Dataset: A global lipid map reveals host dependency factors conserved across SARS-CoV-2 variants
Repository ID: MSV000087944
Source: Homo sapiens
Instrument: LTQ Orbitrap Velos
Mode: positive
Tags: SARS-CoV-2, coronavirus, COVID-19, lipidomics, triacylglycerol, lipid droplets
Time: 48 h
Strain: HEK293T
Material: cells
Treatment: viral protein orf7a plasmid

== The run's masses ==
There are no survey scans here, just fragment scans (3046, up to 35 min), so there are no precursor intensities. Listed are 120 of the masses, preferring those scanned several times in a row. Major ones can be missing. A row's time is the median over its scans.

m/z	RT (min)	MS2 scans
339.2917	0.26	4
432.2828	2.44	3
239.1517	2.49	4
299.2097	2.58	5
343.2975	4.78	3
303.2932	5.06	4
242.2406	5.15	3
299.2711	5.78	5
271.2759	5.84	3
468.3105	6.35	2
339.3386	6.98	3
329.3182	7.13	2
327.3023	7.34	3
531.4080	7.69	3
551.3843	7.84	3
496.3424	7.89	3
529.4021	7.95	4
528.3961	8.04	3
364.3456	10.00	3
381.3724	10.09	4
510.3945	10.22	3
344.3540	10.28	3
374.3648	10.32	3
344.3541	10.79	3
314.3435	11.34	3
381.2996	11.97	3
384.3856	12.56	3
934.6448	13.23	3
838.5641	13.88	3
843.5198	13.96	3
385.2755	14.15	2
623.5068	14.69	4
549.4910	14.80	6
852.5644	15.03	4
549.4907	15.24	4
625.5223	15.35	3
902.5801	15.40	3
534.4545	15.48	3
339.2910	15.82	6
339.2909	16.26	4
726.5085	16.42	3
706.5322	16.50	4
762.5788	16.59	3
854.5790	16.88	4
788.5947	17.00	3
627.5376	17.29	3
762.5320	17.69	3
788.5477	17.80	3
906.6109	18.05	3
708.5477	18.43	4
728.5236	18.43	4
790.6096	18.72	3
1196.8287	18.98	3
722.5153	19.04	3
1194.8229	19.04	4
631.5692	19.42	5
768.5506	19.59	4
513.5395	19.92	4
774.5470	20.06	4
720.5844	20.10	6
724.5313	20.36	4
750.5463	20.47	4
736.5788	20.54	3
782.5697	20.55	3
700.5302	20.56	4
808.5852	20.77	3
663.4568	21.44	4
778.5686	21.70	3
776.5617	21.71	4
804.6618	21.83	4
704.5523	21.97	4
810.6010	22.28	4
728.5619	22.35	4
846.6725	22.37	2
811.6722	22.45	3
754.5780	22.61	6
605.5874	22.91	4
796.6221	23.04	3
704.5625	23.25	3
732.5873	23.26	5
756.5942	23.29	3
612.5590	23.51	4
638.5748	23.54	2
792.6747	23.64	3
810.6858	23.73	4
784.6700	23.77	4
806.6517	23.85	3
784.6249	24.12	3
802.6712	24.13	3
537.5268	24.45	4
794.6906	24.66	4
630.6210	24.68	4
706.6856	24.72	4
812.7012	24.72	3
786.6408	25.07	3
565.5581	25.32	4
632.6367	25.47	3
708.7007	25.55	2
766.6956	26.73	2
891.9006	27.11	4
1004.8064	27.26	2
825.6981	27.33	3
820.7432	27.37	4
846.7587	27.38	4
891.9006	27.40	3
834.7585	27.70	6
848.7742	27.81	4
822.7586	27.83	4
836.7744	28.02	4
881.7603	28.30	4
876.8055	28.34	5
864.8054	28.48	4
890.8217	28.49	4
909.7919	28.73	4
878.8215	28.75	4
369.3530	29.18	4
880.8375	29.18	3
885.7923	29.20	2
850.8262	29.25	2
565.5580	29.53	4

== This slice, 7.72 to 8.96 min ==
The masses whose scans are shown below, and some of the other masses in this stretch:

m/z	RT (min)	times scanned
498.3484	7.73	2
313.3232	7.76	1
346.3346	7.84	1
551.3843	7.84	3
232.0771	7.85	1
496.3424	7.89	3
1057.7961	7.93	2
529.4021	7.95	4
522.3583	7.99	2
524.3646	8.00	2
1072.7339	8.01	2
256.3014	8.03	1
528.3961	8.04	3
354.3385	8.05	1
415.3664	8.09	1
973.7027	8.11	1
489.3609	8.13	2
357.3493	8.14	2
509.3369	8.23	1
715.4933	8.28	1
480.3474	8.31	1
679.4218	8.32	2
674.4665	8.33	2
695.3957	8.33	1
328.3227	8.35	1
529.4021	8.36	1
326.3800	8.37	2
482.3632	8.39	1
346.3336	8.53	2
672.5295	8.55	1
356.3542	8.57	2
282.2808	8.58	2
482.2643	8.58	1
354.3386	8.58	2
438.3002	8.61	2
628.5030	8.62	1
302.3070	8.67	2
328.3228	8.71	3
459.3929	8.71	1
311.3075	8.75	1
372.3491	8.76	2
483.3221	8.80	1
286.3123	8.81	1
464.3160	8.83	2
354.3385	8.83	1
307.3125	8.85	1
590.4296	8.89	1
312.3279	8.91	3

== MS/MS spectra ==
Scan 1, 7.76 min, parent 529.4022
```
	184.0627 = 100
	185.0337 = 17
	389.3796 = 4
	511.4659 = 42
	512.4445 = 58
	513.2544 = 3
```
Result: Best ion formula, uncertain: C32H53N2O4+. A better scan would help confirm this.

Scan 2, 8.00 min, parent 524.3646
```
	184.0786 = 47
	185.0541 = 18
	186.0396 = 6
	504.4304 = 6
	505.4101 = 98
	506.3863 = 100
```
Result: Best ion formula, uncertain: C26H53NO7P+. What was isolated is the M+2 isotope of that ion.

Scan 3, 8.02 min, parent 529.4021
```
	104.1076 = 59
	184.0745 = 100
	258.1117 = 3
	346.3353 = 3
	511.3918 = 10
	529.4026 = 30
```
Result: Formula only (level 4): ion C32H53N2O4+; adduct uncertain.
Assigned peaks:
  104.1076 = C5H14NO+
  511.3918 = C32H51N2O3+ (H2O lost)
  529.4026 = precursor

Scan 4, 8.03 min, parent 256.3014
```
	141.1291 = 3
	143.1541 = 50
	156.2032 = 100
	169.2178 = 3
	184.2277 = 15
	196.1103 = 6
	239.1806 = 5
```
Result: Best ion formula, uncertain: C17H38N+. Much of the strong signal is not assigned to this ion.

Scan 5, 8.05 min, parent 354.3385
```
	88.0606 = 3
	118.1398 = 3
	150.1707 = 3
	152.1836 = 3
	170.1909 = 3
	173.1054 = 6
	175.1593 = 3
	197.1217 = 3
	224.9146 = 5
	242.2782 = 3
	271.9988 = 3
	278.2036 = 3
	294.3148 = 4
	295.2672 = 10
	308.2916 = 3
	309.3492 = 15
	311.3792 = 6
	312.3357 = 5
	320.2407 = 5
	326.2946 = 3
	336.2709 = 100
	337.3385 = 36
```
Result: Best ion formula, uncertain: C22H44NO2+. Much of the strong signal is not assigned to this ion.

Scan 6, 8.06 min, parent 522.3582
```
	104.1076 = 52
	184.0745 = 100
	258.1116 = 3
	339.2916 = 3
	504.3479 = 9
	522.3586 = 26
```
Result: lysophosphatidylcholine; LPC 18:1; C26H52NO7P; [M+H]+. The chain is known only by its carbons and double bonds.
Assigned peaks:
  104.1076 = C5H14NO+
  184.0745 = C5H15NO4P+
  504.3479 = C26H51NO6P+ (H2O lost)
  522.3586 = precursor

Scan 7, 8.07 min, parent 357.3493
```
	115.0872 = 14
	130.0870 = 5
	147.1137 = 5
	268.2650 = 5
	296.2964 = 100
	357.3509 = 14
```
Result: Likely formula C21H44N2O2 ([M+H]+, ion C21H45N2O2+). Estimated probability 0.85.
Assigned peaks:
  115.0872 = C5H11N2O+
  130.0870 = C6H12NO2+
  147.1137 = C6H15N2O2+
  268.2650 = C17H34NO+ (C4H11NO lost)
  296.2964 = C19H38NO+ (C2H7NO lost)
  357.3509 = precursor
Chance of each structure for C21H44N2O2 [M+H]+:
  0.15 3-(hexadecanoylamino)-N,N-dimethylpropan-1-amine oxide, CCCCCCCCCCCCCCCC(=O)NCCC[N+](C)(C)[O-]
  0.07 N-[3-(2-hydroxyethylamino)propyl]hexadecanamide, CCCCCCCCCCCCCCCC(=O)NCCCNCCO
  0.78 something else

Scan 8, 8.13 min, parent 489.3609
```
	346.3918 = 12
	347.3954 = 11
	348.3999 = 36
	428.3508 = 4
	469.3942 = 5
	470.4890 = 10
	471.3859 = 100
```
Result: Best ion formula, uncertain: C30H49O5+. A better scan would help confirm this. Much of the strong signal is not assigned to this ion.

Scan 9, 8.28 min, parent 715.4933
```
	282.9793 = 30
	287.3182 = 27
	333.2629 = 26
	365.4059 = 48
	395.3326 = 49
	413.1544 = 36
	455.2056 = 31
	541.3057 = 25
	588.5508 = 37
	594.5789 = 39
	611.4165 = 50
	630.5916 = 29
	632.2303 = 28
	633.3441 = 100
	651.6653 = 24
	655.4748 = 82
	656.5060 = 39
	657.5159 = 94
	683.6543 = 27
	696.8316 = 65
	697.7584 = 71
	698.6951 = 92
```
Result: Best ion formula, uncertain: C44H68NaO6+. Much of the strong signal is not assigned to this ion.

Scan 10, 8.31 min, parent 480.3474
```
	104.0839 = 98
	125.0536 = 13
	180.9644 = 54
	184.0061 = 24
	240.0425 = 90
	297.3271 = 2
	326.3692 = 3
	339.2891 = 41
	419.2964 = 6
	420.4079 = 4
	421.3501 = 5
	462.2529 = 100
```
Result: Ion formula C24H51NO6P+; adduct and structure open. A better scan would help confirm this.

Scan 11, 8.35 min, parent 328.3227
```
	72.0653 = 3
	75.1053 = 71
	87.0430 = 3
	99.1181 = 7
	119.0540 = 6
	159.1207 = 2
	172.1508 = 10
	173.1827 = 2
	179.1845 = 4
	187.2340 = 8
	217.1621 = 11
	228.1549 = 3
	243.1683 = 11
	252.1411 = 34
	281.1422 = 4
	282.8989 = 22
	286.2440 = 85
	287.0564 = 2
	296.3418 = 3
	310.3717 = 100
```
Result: Ion formula C20H42NO2+; adduct and structure open. Much of the strong signal is not assigned to this ion.

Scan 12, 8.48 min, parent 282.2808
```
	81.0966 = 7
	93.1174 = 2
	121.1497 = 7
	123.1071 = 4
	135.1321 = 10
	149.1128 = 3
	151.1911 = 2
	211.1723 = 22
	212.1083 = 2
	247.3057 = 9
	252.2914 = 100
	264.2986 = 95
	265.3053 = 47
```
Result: Ion formula C18H36NO+; adduct and structure open. A better scan would help confirm this. Much of the strong signal is not assigned to this ion.

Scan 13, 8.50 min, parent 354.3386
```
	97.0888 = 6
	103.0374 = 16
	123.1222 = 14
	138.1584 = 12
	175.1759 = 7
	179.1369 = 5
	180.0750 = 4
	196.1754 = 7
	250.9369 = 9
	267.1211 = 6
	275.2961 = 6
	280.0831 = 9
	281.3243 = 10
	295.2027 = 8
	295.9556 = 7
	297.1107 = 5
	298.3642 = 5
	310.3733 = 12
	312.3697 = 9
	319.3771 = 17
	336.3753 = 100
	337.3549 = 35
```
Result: Best ion formula, uncertain: C22H44NO2+. A better scan would help confirm this. Much of the strong signal is not assigned to this ion.

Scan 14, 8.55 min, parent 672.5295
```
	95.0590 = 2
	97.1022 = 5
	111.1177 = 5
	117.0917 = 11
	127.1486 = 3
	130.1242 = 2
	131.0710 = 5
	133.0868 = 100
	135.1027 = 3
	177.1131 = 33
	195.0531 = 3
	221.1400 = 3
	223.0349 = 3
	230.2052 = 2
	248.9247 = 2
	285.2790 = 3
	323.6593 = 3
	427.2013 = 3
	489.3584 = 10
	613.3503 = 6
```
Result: [M+NH4]+ of C34H70O11; a weak lead is CCCCCCCCCCCCCCOCCOCCOCCOCCOCCOCCOCCOCCOCCOCCO or something close to it. Estimated probability 0.52. Likely class: Organooxygen compounds.
Assigned peaks:
  97.1022 = C7H13+
  111.1177 = C8H15+
  117.0917 = C6H13O2+
  131.0710 = C6H11O3+
  133.0868 = C6H13O3+
  177.1131 = C8H17O4+
Chance of each structure for C34H70O11 [M+NH4]+:
  0.48 CCCCCCCCCCCCCCOCCOCCOCCOCCOCCOCCOCCOCCOCCOCCO
  0.52 something else

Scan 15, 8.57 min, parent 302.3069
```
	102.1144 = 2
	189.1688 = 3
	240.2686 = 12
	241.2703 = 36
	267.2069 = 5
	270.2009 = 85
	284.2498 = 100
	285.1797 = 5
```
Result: Ion formula C18H40NO2+; adduct and structure open. Much of the strong signal is not assigned to this ion.

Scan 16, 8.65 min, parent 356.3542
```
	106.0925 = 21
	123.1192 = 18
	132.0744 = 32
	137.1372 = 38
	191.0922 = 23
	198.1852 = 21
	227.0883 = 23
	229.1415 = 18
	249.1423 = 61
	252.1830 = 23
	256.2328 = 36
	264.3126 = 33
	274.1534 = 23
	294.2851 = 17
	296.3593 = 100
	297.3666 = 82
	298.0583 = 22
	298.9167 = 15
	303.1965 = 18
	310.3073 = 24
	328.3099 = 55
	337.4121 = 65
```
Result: Best ion formula, uncertain: C22H46NO2+.

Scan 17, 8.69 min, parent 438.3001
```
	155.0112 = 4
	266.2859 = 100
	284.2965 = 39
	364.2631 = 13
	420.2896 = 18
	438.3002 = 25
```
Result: Lipid LPE O-16:1 (C21H44NO6P, [M+H]+), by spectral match.
Assigned peaks:
  155.0112 = C3H8O5P+
  266.2859 = C18H36N+
  284.2965 = C18H38NO+
  364.2631 = C18H39NO4P+ (C3H6O2 lost)
  420.2896 = C21H43NO5P+ (H2O lost)
  438.3002 = precursor

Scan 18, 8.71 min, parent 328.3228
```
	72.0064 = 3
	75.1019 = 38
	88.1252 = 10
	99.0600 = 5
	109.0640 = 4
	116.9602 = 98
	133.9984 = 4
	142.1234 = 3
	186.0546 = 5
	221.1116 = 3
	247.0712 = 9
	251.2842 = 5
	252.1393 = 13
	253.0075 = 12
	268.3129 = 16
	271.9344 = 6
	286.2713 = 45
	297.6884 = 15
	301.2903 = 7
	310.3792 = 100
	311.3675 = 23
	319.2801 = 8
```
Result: Best ion formula, uncertain: C20H42NO2+. Much of the strong signal is not assigned to this ion.

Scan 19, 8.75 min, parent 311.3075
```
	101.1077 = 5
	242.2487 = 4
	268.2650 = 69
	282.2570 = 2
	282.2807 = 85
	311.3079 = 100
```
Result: Likely formula C19H38N2O ([M+H]+, ion C19H39N2O+). Estimated probability 0.85.
Assigned peaks:
  101.1077 = C5H13N2+
  242.2487 = C15H32NO+ (C4H7N lost)
  268.2650 = C17H34NO+ (C2H5N lost)
  282.2807 = C18H36NO+ (CH3N lost)
  311.3079 = precursor

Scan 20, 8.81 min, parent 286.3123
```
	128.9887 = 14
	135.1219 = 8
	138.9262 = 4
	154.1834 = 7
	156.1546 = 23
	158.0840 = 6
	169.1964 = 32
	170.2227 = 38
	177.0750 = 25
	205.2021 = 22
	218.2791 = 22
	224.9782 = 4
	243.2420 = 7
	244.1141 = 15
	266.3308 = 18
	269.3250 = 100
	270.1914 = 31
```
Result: Best ion formula, uncertain: C18H40NO+. A better scan would help confirm this. Much of the strong signal is not assigned to this ion.

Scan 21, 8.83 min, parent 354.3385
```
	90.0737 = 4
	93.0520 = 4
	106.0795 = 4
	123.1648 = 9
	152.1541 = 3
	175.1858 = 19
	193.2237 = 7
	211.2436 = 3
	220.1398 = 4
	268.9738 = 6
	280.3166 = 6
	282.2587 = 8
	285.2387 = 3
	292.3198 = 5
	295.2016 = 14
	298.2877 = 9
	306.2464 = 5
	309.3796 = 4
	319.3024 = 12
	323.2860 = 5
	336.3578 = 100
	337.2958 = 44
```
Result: Best ion formula, uncertain: C22H44NO2+. Much of the strong signal is not assigned to this ion.

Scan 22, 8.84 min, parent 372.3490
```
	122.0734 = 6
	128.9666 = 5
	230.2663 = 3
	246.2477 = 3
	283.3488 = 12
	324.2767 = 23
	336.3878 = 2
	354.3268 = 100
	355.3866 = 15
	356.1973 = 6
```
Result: Best ion formula, uncertain: C22H46NO3+. Much of the strong signal is not assigned to this ion.

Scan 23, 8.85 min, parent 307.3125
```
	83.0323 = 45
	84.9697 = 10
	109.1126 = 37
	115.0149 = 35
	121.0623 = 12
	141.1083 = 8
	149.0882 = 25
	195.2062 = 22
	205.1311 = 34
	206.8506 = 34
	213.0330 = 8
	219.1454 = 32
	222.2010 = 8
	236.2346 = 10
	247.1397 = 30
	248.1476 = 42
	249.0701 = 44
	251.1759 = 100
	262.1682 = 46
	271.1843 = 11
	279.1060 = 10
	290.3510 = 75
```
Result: Best ion formula, uncertain: C20H39N2+. A better scan would help confirm this. Much of the strong signal is not assigned to this ion.

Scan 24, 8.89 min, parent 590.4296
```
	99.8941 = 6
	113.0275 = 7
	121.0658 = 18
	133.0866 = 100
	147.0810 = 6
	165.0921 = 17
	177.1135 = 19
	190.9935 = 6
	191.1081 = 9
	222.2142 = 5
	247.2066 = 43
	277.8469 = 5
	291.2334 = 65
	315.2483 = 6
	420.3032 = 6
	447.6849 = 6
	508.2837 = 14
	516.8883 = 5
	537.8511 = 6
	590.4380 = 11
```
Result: [M+NH4]+ of C31H56O9; a weak lead is CCCCCCCCCc1ccc(OCCOCCOCCOCCOCCOCCOCCOCCO)cc1 or something close to it. Estimated probability 0.52.
Assigned peaks:
  121.0658 = C8H9O+
  147.0810 = C10H11O+
  165.0921 = C10H13O2+
  191.1081 = C12H15O2+
  247.2066 = C17H27O+
  291.2334 = C19H31O2+
Chance of each structure for C31H56O9 [M+NH4]+:
  0.33 CCCCCCCCCc1ccc(OCCOCCOCCOCCOCCOCCOCCOCCO)cc1
  0.04 CCC(C)CCC(CC)c1ccc(OCCOCCOCCOCCOCCOCCOCCOCCO)cc1
  0.04 CCCCCCC(C)(C)c1ccc(OCCOCCOCCOCCOCCOCCOCCOCCO)cc1
  0.03 CCCCC(CCCC)c1ccc(OCCOCCOCCOCCOCCOCCOCCOCCO)cc1
  0.56 something else

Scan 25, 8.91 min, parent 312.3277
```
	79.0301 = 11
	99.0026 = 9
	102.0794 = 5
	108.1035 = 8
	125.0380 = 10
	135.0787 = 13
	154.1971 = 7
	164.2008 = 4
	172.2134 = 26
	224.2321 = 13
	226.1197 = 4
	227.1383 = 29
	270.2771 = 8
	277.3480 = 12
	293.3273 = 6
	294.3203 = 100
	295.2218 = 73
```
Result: Best ion formula, uncertain: C20H42NO+. Much of the strong signal is not assigned to this ion.

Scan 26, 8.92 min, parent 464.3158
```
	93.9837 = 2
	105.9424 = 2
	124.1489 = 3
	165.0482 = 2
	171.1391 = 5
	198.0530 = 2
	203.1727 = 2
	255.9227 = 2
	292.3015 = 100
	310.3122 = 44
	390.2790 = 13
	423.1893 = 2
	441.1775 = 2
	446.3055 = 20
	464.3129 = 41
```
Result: Lipid LPE O-18:2 (C23H46NO6P, [M+H]+); chains and positions are not fixed. Estimated probability 0.94.
Assigned peaks:
  171.1391 = C10H19O2+
  292.3015 = C20H38N+
  310.3122 = C20H40NO+
  390.2790 = C20H41NO4P+ (C3H6O2 lost)
  446.3055 = C23H45NO5P+ (H2O lost)
  464.3129 = precursor

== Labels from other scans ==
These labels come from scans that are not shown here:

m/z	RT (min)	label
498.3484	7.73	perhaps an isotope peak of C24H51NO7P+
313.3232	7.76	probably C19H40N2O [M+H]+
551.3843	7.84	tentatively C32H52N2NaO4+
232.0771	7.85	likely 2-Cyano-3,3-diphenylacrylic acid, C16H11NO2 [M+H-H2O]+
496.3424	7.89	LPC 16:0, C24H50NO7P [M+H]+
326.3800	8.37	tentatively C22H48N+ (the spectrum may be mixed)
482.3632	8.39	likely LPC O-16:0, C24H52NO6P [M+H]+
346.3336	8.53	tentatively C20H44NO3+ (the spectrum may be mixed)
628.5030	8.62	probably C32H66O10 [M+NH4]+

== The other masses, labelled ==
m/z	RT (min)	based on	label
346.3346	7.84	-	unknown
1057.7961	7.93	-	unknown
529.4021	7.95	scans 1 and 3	tentatively C32H53N2O4+
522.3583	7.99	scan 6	LPC 18:1, C26H52NO7P [M+H]+
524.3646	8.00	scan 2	perhaps an isotope peak of C26H53NO7P+
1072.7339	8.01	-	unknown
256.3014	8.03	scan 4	tentatively C17H38N+ (the spectrum may be mixed)
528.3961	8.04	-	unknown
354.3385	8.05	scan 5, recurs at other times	tentatively C22H44NO2+ (the spectrum may be mixed) (perhaps background, or a peak's tail)
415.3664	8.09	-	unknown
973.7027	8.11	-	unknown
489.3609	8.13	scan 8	tentatively C30H49O5+ (the spectrum may be mixed)
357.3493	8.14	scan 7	probably C21H44N2O2 [M+H]+
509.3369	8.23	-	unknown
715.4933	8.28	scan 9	tentatively C44H68NaO6+ (the spectrum may be mixed)
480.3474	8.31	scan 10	probably C24H51NO6P+
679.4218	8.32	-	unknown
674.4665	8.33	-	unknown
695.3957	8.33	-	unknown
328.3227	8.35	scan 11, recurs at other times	probably C20H42NO2+ (the spectrum may be mixed) (perhaps background, or a peak's tail)
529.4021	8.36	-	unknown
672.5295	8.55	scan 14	tentatively CCCCCCCCCCCCCCOCCOCCOCCOCCOCCOCCOCCOCCOCCOCCO or an isomer, C34H70O11 [M+NH4]+, usually a lab contaminant
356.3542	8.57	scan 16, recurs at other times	tentatively C22H46NO2+ (perhaps background, or a peak's tail)
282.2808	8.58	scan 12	probably C18H36NO+ (the spectrum may be mixed)
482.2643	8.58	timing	probably [M+2Na-H]+ of the molecule that gives 438.3002 (putatively LPE O-16:1)
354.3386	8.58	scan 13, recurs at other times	tentatively C22H44NO2+ (the spectrum may be mixed) (perhaps background, or a peak's tail)
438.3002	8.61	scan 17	putatively LPE O-16:1, C21H44NO6P [M+H]+
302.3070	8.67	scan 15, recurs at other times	probably C18H40NO2+ (the spectrum may be mixed) (perhaps background, or a peak's tail)
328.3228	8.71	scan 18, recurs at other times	tentatively C20H42NO2+ (the spectrum may be mixed) (perhaps background, or a peak's tail)
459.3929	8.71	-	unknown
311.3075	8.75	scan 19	probably C19H38N2O [M+H]+
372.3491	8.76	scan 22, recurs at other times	tentatively C22H46NO3+ (the spectrum may be mixed) (perhaps background, or a peak's tail)
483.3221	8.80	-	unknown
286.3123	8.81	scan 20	tentatively C18H40NO+ (the spectrum may be mixed)
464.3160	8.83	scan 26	LPE O-18:2, C23H46NO6P [M+H]+
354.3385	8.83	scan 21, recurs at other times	tentatively C22H44NO2+ (the spectrum may be mixed) (perhaps background, or a peak's tail)
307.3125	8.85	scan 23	tentatively C20H39N2+ (the spectrum may be mixed)
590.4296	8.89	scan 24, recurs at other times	tentatively CCCCCCCCCc1ccc(OCCOCCOCCOCCOCCOCCOCCOCCO)cc1 or an isomer, C31H56O9 [M+NH4]+, usually a lab contaminant (perhaps background, or a peak's tail)
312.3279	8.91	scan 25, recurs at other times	tentatively C20H42NO+ (the spectrum may be mixed) (perhaps background, or a peak's tail)

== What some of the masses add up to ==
- At 8.61 min, 2 masses probably come from one molecule, putatively LPE O-16:1 (C21H44NO6P): 438.3002 [M+H]+ and 482.2643 [M+2Na-H]+.